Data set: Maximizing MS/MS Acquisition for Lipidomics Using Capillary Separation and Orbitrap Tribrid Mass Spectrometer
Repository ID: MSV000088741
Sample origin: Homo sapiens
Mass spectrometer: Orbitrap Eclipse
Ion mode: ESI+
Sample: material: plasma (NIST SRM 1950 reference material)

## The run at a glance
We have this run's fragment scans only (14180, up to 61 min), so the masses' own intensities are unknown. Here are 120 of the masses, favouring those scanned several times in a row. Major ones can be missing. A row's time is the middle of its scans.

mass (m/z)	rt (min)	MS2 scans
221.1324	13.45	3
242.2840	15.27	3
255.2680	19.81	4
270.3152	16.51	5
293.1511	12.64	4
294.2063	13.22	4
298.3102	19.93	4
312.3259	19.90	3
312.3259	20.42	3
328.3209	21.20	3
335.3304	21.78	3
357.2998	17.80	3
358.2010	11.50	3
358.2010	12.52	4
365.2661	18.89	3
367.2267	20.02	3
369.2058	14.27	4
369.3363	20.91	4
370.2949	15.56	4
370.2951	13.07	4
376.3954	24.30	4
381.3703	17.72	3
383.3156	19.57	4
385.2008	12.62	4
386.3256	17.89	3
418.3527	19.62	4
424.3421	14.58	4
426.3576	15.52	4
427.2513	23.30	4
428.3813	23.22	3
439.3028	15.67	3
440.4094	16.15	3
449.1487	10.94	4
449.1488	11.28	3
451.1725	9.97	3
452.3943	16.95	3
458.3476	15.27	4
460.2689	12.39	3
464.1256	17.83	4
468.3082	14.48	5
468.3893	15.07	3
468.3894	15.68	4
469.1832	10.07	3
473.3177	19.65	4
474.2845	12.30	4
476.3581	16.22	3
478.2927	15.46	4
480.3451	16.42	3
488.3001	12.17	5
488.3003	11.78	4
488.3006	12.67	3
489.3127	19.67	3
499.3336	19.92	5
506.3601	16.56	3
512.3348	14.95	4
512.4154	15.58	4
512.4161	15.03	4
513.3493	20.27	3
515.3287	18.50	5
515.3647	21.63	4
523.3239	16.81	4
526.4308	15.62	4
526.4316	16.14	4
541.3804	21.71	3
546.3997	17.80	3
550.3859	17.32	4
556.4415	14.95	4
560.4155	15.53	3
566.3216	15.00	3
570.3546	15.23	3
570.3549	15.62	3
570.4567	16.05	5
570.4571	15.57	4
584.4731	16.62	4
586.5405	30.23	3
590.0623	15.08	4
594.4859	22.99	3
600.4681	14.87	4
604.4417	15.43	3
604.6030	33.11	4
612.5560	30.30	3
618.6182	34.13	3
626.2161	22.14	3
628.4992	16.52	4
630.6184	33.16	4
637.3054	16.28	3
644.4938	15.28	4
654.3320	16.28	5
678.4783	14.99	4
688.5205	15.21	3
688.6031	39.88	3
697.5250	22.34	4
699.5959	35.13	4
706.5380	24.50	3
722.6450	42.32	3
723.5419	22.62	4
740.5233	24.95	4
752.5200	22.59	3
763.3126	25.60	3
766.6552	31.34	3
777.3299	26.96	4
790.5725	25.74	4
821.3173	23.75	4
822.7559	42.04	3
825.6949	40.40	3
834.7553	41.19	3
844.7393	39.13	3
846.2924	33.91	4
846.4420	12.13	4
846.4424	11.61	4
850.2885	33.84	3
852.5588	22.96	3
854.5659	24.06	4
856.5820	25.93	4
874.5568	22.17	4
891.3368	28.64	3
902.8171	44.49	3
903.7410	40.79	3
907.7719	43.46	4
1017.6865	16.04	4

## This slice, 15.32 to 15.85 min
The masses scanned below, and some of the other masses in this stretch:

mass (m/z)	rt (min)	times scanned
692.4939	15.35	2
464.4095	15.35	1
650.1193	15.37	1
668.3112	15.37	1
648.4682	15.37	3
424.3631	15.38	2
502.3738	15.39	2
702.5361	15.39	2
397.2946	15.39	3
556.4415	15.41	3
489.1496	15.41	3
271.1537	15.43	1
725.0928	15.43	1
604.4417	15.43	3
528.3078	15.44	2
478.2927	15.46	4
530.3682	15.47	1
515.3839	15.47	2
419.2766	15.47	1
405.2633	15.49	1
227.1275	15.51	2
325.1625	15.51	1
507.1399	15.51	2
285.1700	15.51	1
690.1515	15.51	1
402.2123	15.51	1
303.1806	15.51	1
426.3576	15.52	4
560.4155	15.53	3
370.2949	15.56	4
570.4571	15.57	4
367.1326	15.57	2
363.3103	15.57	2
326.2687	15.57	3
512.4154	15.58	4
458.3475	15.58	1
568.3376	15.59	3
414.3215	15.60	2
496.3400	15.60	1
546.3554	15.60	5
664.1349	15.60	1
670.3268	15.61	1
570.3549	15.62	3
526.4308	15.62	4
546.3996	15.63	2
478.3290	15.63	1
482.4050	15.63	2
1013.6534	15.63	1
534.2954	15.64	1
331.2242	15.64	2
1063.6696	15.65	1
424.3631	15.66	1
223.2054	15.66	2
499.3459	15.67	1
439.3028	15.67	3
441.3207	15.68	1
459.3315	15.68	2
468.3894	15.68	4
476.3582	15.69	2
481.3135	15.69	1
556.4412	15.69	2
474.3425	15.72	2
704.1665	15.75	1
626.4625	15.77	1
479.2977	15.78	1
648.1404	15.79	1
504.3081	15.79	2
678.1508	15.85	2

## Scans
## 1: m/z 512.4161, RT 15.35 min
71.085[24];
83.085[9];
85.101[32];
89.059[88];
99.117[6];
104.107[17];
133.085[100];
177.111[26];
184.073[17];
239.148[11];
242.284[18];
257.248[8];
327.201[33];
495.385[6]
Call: The ion is C26H58NO8+. (p = 0.99). Likely class: Organooxygen compounds.
Assigned peaks: 71.085 C5H11+; 83.085 C6H11+; 85.101 C6H13+; 89.059 C4H9O2+; 99.117 C7H15+; 133.085 C6H13O3+; 177.111 C8H17O4+; 239.148 C10H23O6+; 242.284 C16H36N+; 257.248 C16H33O2+; 327.201 C14H31O8+

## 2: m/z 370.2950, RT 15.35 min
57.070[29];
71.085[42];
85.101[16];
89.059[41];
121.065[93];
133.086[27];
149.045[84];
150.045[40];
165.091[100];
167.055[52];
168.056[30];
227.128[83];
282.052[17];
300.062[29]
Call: Likely formula C21H36O4 ([M+NH4]+, ion C21H40NO4+). (p = 0.98).
Assigned peaks: 57.070 C4H9+; 71.085 C5H11+; 85.101 C6H13+; 121.065 C8H9O+; 165.091 C10H13O2+; 227.128 C12H19O4+

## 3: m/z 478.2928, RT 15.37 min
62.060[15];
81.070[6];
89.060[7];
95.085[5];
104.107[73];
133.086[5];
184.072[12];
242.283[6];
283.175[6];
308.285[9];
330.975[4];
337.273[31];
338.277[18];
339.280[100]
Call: The ion is C23H45NO7P+. (p = 0.98). Likely class: Glycerophospholipids.
Assigned peaks: 62.060 C2H8NO+; 81.070 C6H9+; 89.060 C4H9O2+; 95.085 C7H11+; 104.107 C5H14NO+; 133.086 C6H13O3+; 184.072 C5H15NO4P+; 242.283 C16H36N+; 337.273 C21H37O3+

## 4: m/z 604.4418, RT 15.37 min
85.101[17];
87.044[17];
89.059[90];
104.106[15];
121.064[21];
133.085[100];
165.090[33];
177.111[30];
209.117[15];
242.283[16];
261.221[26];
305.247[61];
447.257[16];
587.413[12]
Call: The ion is C32H62NO9+. (p = 0.99). Likely class: Phenol ethers.
Assigned peaks: 85.101 C6H13+; 87.044 C4H7O2+; 121.064 C8H9O+; 165.090 C10H13O2+; 209.117 C12H17O3+; 242.283 C16H36N+; 261.221 C18H29O+; 305.247 C20H33O2+; 447.257 C22H39O9+; 587.413 C32H59O9+

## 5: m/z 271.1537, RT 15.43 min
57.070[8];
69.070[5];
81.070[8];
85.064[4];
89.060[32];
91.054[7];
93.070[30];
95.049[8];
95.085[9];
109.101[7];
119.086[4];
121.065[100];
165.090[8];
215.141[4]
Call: [M+H]+ of C14H22O5, probably 2-[2-[2-(2-phenoxyethoxy)ethoxy]ethoxy]ethanol, OCCOCCOCCOCCOc1ccccc1. (p = 0.73). Likely class: Phenol ethers.
Assigned peaks: 57.070 C4H9+; 69.070 C5H9+; 81.070 C6H9+; 85.064 C5H9O+; 89.060 C4H9O2+ from *CCOCCO; 91.054 C7H7+; 93.070 C7H9+; 95.049 C6H7O+ from *Oc1ccccc1; 95.085 C7H11+; 109.101 C8H13+; 119.086 C9H11+; 121.065 C8H9O+ from *CCOc1ccccc1; 165.090 C10H13O2+ from *CCOCCOc1ccccc1
Candidates for C14H22O5 [M+H]+, with the chance of each: 2-[2-[2-(2-phenoxyethoxy)ethoxy]ethoxy]ethanol, OCCOCCOCCOCCOc1ccccc1 73%; other 27%

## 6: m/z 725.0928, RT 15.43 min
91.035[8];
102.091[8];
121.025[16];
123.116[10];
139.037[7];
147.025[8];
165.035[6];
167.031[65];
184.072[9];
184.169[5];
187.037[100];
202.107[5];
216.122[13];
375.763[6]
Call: Small ions: 123.116 C9H15+, 102.091 C5H12NO+.

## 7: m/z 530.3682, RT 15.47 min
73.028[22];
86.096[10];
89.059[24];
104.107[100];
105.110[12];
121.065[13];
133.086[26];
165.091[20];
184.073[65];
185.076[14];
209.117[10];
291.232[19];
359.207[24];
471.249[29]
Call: Tentative formulas, best first: C28H52NO8+, score 0.37. Small ions: 165.091 C10H13O2+, 133.086 C6H13O3+, 121.065 C8H9O+, 104.107 C5H14NO+, 89.059 C4H9O2+, 86.096 C5H12N+, 73.028 C3H5O2+. Often a marker: 133.086 (polyethylene glycol unit), 104.107 (choline), 89.059 (polyethylene glycol unit); isomers are possible.

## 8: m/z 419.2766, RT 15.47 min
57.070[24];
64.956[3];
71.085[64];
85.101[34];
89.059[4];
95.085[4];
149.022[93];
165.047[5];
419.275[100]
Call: Likely formula C23H40O5 ([M+Na]+, ion C23H40NaO5+). This ion alone may not settle the call. (p = 0.72).
Assigned peaks: 57.070 C4H9+; 71.085 C5H11+; 85.101 C6H13+; 95.085 C7H11+; 149.022 C8H5O3+; 419.275 precursor

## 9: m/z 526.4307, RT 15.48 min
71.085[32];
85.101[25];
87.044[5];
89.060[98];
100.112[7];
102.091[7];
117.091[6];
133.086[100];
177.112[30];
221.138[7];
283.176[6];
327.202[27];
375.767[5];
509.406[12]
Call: Tentatively CCCCCCCCCCCCCOCCOCCOCCOCCOCCOCCOCCO or a related isomer (C27H56O8, [M+NH4]+). (p = 0.67). Likely class: Organooxygen compounds.
Assigned peaks: 71.085 C5H11+; 85.101 C6H13+; 87.044 C4H7O2+; 117.091 C6H13O2+; 327.202 C14H31O8+

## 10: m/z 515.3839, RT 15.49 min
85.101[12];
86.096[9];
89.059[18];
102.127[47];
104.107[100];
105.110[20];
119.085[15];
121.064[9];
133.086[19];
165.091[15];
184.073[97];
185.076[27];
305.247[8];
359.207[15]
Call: Small ions: 165.091 C10H13O2+, 133.086 C6H13O3+, 121.064 C8H9O+, 119.085 C9H11+, 104.107 C5H14NO+, 102.127 C6H16N+, 89.059 C4H9O2+, 86.096 C5H12N+, 85.101 C6H13+. Often a marker: 133.086 (polyethylene glycol unit), 104.107 (choline), 89.059 (polyethylene glycol unit); isomers are possible.

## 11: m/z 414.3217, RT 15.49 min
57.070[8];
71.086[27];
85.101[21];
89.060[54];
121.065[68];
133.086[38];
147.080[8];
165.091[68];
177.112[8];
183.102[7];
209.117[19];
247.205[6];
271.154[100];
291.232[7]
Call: Likely formula C23H40O5 ([M+NH4]+, ion C23H44NO5+). (p = 0.99).
Assigned peaks: 57.070 C4H9+; 71.086 C5H11+; 85.101 C6H13+; 121.065 C8H9O+; 147.080 C10H11O+; 165.091 C10H13O2+; 183.102 C10H15O3+; 209.117 C12H17O3+; 271.154 C14H23O5+

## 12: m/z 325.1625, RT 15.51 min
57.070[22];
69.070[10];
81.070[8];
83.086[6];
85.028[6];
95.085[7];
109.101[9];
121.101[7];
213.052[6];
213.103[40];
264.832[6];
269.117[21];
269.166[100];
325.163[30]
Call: Tentative composition C15H26NaO6+. The call may need more than this one scan. Much of the strong signal is not assigned to this ion.

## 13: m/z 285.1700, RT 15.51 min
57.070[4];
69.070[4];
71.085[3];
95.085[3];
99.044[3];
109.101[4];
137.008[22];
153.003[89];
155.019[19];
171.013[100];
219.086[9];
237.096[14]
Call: Tentative composition C15H25O5+. A better scan would help confirm this. Much of the strong signal is not assigned to this ion.

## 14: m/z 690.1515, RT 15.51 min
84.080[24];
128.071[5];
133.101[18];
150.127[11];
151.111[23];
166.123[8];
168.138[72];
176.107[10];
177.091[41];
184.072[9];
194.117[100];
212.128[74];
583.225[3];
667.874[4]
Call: Tentative formulas, best first: C27H32NO20+, score 0.89. Under C27H32NO20+: assigned product ions: 212.128 C11H18NO3+, 194.117 C11H16NO2+, 177.091 C11H13O2+, 176.107 C11H14NO+, 168.138 C10H18NO+, 166.123 C10H16NO+, 151.111 C10H15O+, 150.127 C10H16N+, 133.101 C10H13+, 128.071 C6H10NO2+, 84.080 C5H10N+.

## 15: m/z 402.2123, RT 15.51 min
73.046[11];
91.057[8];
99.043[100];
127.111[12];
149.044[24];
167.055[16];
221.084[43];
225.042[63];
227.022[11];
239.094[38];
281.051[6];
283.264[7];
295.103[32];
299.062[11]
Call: Reads as siloxane background ion. (p = 0.95)

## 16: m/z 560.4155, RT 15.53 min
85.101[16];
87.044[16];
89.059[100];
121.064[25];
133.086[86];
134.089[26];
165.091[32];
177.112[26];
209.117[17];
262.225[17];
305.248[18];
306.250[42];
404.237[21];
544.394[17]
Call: Likely formula C30H54O8 ([M+NH4]+, ion C30H58NO8+). (p = 0.96).
Assigned peaks: 85.101 C6H13+; 87.044 C4H7O2+; 121.064 C8H9O+; 165.091 C10H13O2+; 209.117 C12H17O3+; 305.248 C20H33O2+
Candidates for C30H54O8 [M+NH4]+, with the chance of each: CCCCCCCCCCc1ccc(OCCOCCOCCOCCOCCOCCOCCO)cc1 (in silico) 12%; other 88%

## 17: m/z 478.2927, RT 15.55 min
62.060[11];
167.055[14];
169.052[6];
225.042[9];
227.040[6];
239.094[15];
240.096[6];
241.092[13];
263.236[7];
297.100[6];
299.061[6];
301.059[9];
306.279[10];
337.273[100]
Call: Level 3: LPE 18:2 | C23H44NO7P | [M+H]+.
Assigned peaks: 62.060 C2H8NO+; 263.236 C18H31O+; 306.279 C20H36NO+; 337.273 C21H37O3+

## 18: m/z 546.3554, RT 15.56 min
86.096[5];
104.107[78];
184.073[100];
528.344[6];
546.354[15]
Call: LPC 20:3, C28H52NO7P, [M+H]+; lysophosphatidylcholine by its class-specific fragments. The chain is known only by its carbons and double bonds.
Assigned peaks: 86.096 C5H12N+; 104.107 C5H14NO+; 184.073 C5H15NO4P+; 528.344 C28H51NO6P+; 546.354 precursor

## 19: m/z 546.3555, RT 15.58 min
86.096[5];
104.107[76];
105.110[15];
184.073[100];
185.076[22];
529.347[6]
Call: Level 3: LPC 20:3 | C28H52NO7P | [M+H]+.
Assigned peaks: 86.096 C5H12N+; 104.107 C5H14NO+; 184.073 C5H15NO4P+

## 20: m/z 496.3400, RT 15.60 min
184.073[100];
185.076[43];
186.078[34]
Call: The ion is C24H51NO7P+. (p = 1.00). Likely class: Glycerophospholipids.
Assigned peaks: 184.073 C5H15NO4P+

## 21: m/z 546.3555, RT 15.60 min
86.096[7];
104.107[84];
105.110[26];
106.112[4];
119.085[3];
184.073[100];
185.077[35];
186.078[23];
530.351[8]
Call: Level 3: LPC 20:3 | C28H52NO7P | [M+H]+.
Assigned peaks: 86.096 C5H12N+; 104.107 C5H14NO+; 184.073 C5H15NO4P+

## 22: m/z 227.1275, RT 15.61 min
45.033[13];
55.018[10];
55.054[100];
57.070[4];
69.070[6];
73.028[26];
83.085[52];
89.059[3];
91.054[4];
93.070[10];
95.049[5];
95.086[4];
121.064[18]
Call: Likely formula C12H18O4 ([M+H]+, ion C12H19O4+). (p = 0.95).
Assigned peaks: 45.033 C2H5O+; 55.018 C3H3O+; 55.054 C4H7+; 57.070 C4H9+; 69.070 C5H9+; 73.028 C3H5O2+; 83.085 C6H11+; 93.070 C7H9+; 95.049 C6H7O+; 121.064 C8H9O+
Candidates for C12H18O4 [M+H]+, with the chance of each: 1,6-Bis(acryloyloxy)hexane, C=CC(=O)OCCCCCCOC(=O)C=C 47%; (3-methyl-5-prop-2-enoyloxypentyl) prop-2-enoate, C=CC(=O)OCCC(C)CCOC(=O)C=C 7%; 2-prop-2-enoyloxyhexyl prop-2-enoate, C=CC(=O)OCC(CCCC)OC(=O)C=C 4%; 5-prop-2-enoyloxyhexyl prop-2-enoate, C=CC(=O)OCCCCC(C)OC(=O)C=C 4%; other 38%

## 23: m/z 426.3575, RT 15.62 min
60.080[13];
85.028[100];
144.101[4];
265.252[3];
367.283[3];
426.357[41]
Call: The ion is C25H48NO4+. (p = 1.00). Likely class: Fatty Acyls.
Assigned peaks: 60.080 C3H10N+; 85.028 C4H5O2+; 426.357 precursor

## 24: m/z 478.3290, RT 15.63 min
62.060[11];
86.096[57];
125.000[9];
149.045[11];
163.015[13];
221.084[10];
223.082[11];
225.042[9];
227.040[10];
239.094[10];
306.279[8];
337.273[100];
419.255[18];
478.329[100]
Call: Tentatively the lipid LPC 16:0 (C24H50NO7P, [M+H-H2O]+). This ion alone may not settle the call. (p = 0.55).
Assigned peaks: 62.060 C2H8NO+; 86.096 C5H12N+; 125.000 C2H6O4P+; 163.015 C5H8O4P+; 306.279 C20H36NO+; 337.273 C21H37O3+; 419.255 C21H40O6P+; 478.329 precursor

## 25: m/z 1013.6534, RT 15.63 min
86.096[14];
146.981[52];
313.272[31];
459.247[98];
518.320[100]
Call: Appears at about the same time as scan 24, and together they fit one molecule, C24H50NO7P, as [M+H-H2O]+ there and [2M+Na]+ here. So this ion is probably C48H100N2NaO14P2+.
Assigned peaks: 86.096 C5H12N+; 518.320 C24H50NNaO7P+

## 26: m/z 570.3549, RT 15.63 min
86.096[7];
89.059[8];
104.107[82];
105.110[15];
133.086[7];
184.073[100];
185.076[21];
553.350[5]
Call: LPC 22:5, C30H52NO7P, [M+H]+; lysophosphatidylcholine by its class-specific fragments. Double-bond position and branching are not determined.
Assigned peaks: 86.096 C5H12N+; 104.107 C5H14NO+; 184.073 C5H15NO4P+

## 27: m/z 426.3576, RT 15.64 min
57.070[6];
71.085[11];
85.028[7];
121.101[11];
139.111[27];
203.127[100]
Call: Tentative composition C25H48NO4+. (p = 0.79).
Assigned peaks: 57.070 C4H9+; 71.085 C5H11+; 85.028 C4H5O2+; 121.101 C9H13+; 139.111 C9H15O+; 203.127 C10H19O4+

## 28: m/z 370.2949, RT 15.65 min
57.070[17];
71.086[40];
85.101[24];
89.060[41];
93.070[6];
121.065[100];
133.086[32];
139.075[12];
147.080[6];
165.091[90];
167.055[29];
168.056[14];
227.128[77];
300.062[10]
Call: Likely formula C21H36O4 ([M+NH4]+, ion C21H40NO4+). (p = 0.97). Likely class: Phenol ethers.
Assigned peaks: 57.070 C4H9+; 71.086 C5H11+; 85.101 C6H13+; 93.070 C7H9+; 121.065 C8H9O+; 139.075 C8H11O2+; 147.080 C10H11O+; 165.091 C10H13O2+; 227.128 C12H19O4+
Candidates for C21H36O4 [M+NH4]+, with the chance of each: CCCCCCC(C)(C)c1ccc(OCCOCCOCCO)cc1 29%; other 71%

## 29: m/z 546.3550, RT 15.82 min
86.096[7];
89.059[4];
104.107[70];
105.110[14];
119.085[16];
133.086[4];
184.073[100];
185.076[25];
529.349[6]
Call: Probably LPC 20:3, C28H52NO7P, as [M+H]+. (p = 0.71).
Assigned peaks: 86.096 C5H12N+; 104.107 C5H14NO+; 119.085 C9H11+; 184.073 C5H15NO4P+

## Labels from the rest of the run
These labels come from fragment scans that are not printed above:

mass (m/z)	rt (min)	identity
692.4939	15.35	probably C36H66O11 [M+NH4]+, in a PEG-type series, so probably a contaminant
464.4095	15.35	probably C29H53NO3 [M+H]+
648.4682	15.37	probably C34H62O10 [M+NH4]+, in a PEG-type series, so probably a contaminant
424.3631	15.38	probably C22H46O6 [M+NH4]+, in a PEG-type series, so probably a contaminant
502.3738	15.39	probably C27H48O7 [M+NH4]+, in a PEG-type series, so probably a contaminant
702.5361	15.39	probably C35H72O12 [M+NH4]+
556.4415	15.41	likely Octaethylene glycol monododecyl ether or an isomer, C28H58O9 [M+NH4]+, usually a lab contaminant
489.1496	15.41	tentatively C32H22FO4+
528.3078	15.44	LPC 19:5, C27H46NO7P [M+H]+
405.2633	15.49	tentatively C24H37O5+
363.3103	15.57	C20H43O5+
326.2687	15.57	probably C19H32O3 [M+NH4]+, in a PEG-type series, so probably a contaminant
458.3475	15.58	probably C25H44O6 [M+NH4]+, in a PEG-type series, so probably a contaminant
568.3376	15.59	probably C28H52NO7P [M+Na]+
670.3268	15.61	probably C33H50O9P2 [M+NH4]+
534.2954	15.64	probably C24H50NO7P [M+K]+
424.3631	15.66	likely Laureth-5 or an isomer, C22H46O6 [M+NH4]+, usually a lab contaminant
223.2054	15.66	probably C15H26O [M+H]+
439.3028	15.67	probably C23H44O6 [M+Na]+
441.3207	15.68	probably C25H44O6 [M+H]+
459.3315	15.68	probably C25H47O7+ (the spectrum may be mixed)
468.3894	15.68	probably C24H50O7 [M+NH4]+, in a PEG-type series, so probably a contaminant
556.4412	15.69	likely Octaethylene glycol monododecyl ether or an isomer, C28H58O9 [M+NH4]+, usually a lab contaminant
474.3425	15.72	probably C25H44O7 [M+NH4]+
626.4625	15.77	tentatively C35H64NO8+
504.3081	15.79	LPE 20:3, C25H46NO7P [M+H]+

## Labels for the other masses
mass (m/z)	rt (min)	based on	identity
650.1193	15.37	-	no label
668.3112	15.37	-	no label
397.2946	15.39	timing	probably [M+H]+ of the molecule that gives 419.2766 (C23H40O5)
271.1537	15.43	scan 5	likely 2-[2-[2-(2-phenoxyethoxy)ethoxy]ethoxy]ethanol, C14H22O5 [M+H]+, usually a lab contaminant
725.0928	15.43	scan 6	no label
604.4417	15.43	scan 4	C32H62NO9+, in a PEG-type series, so probably a contaminant
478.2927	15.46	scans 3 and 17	LPE 18:2, C23H44NO7P [M+H]+
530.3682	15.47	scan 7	no label
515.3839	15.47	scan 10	no label
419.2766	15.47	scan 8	probably C23H40O5 [M+Na]+
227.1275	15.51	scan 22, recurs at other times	probably C12H18O4 [M+H]+ (perhaps background, or a peak's tail)
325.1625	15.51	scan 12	tentatively C15H26NaO6+ (the spectrum may be mixed)
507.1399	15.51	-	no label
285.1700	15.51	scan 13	tentatively C15H25O5+ (the spectrum may be mixed)
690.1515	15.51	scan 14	no label
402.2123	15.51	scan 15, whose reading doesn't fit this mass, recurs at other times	no label (perhaps background, or a peak's tail)
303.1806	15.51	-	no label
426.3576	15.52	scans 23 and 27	C25H48NO4+
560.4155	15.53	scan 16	probably C30H54O8 [M+NH4]+, in a PEG-type series, so probably a contaminant
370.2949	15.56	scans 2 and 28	probably C21H36O4 [M+NH4]+, in a PEG-type series, so probably a contaminant
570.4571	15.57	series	probably an ethoxylated polymer, in a series 44.026 Da apart in neutral mass
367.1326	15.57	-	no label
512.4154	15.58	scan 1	C26H58NO8+, in a PEG-type series, so probably a contaminant
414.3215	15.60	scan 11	probably C23H40O5 [M+NH4]+, in a PEG-type series, so probably a contaminant
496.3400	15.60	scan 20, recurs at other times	C24H51NO7P+ (perhaps background, or a peak's tail)
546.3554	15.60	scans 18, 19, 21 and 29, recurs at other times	LPC 20:3, C28H52NO7P [M+H]+ (perhaps background, or a peak's tail)
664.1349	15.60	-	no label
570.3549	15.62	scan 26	LPC 22:5, C30H52NO7P [M+H]+
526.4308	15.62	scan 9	tentatively CCCCCCCCCCCCCOCCOCCOCCOCCOCCOCCOCCO or an isomer, C27H56O8 [M+NH4]+, usually a lab contaminant
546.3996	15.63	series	probably an ethoxylated polymer, in a series 44.026 Da apart in neutral mass
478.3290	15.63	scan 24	tentatively LPC 16:0, C24H50NO7P [M+H-H2O]+
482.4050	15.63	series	probably an ethoxylated polymer, in a series 44.026 Da apart in neutral mass
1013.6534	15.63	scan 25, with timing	probably [2M+Na]+ of the molecule that gives 478.3290 (tentatively LPC 16:0)
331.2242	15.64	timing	probably [M+Na]+ of the molecule that gives 326.2687 (C19H32O3), in a PEG-type series, so probably a contaminant
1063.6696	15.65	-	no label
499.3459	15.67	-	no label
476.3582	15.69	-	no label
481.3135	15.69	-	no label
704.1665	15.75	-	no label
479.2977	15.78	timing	probably [M+Na]+ of the molecule that gives 474.3425 (C25H44O7)
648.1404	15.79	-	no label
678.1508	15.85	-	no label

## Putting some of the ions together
- At 15.47 min, 2 masses probably come from one molecule, C23H40O5: 419.2766 [M+Na]+ and 397.2946 [M+H]+.
- At 15.57 min, 2 masses probably come from one molecule, C19H32O3, in a PEG-type series, so probably a contaminant: 326.2687 [M+NH4]+ and 331.2242 [M+Na]+.
- At 15.63 min, 2 masses probably come from one molecule, tentatively LPC 16:0 (C24H50NO7P): 478.3290 [M+H-H2O]+ and 1013.6534 [2M+Na]+.
- At 15.72 min, 2 masses probably come from one molecule, C25H44O7: 474.3425 [M+NH4]+ and 479.2977 [M+Na]+.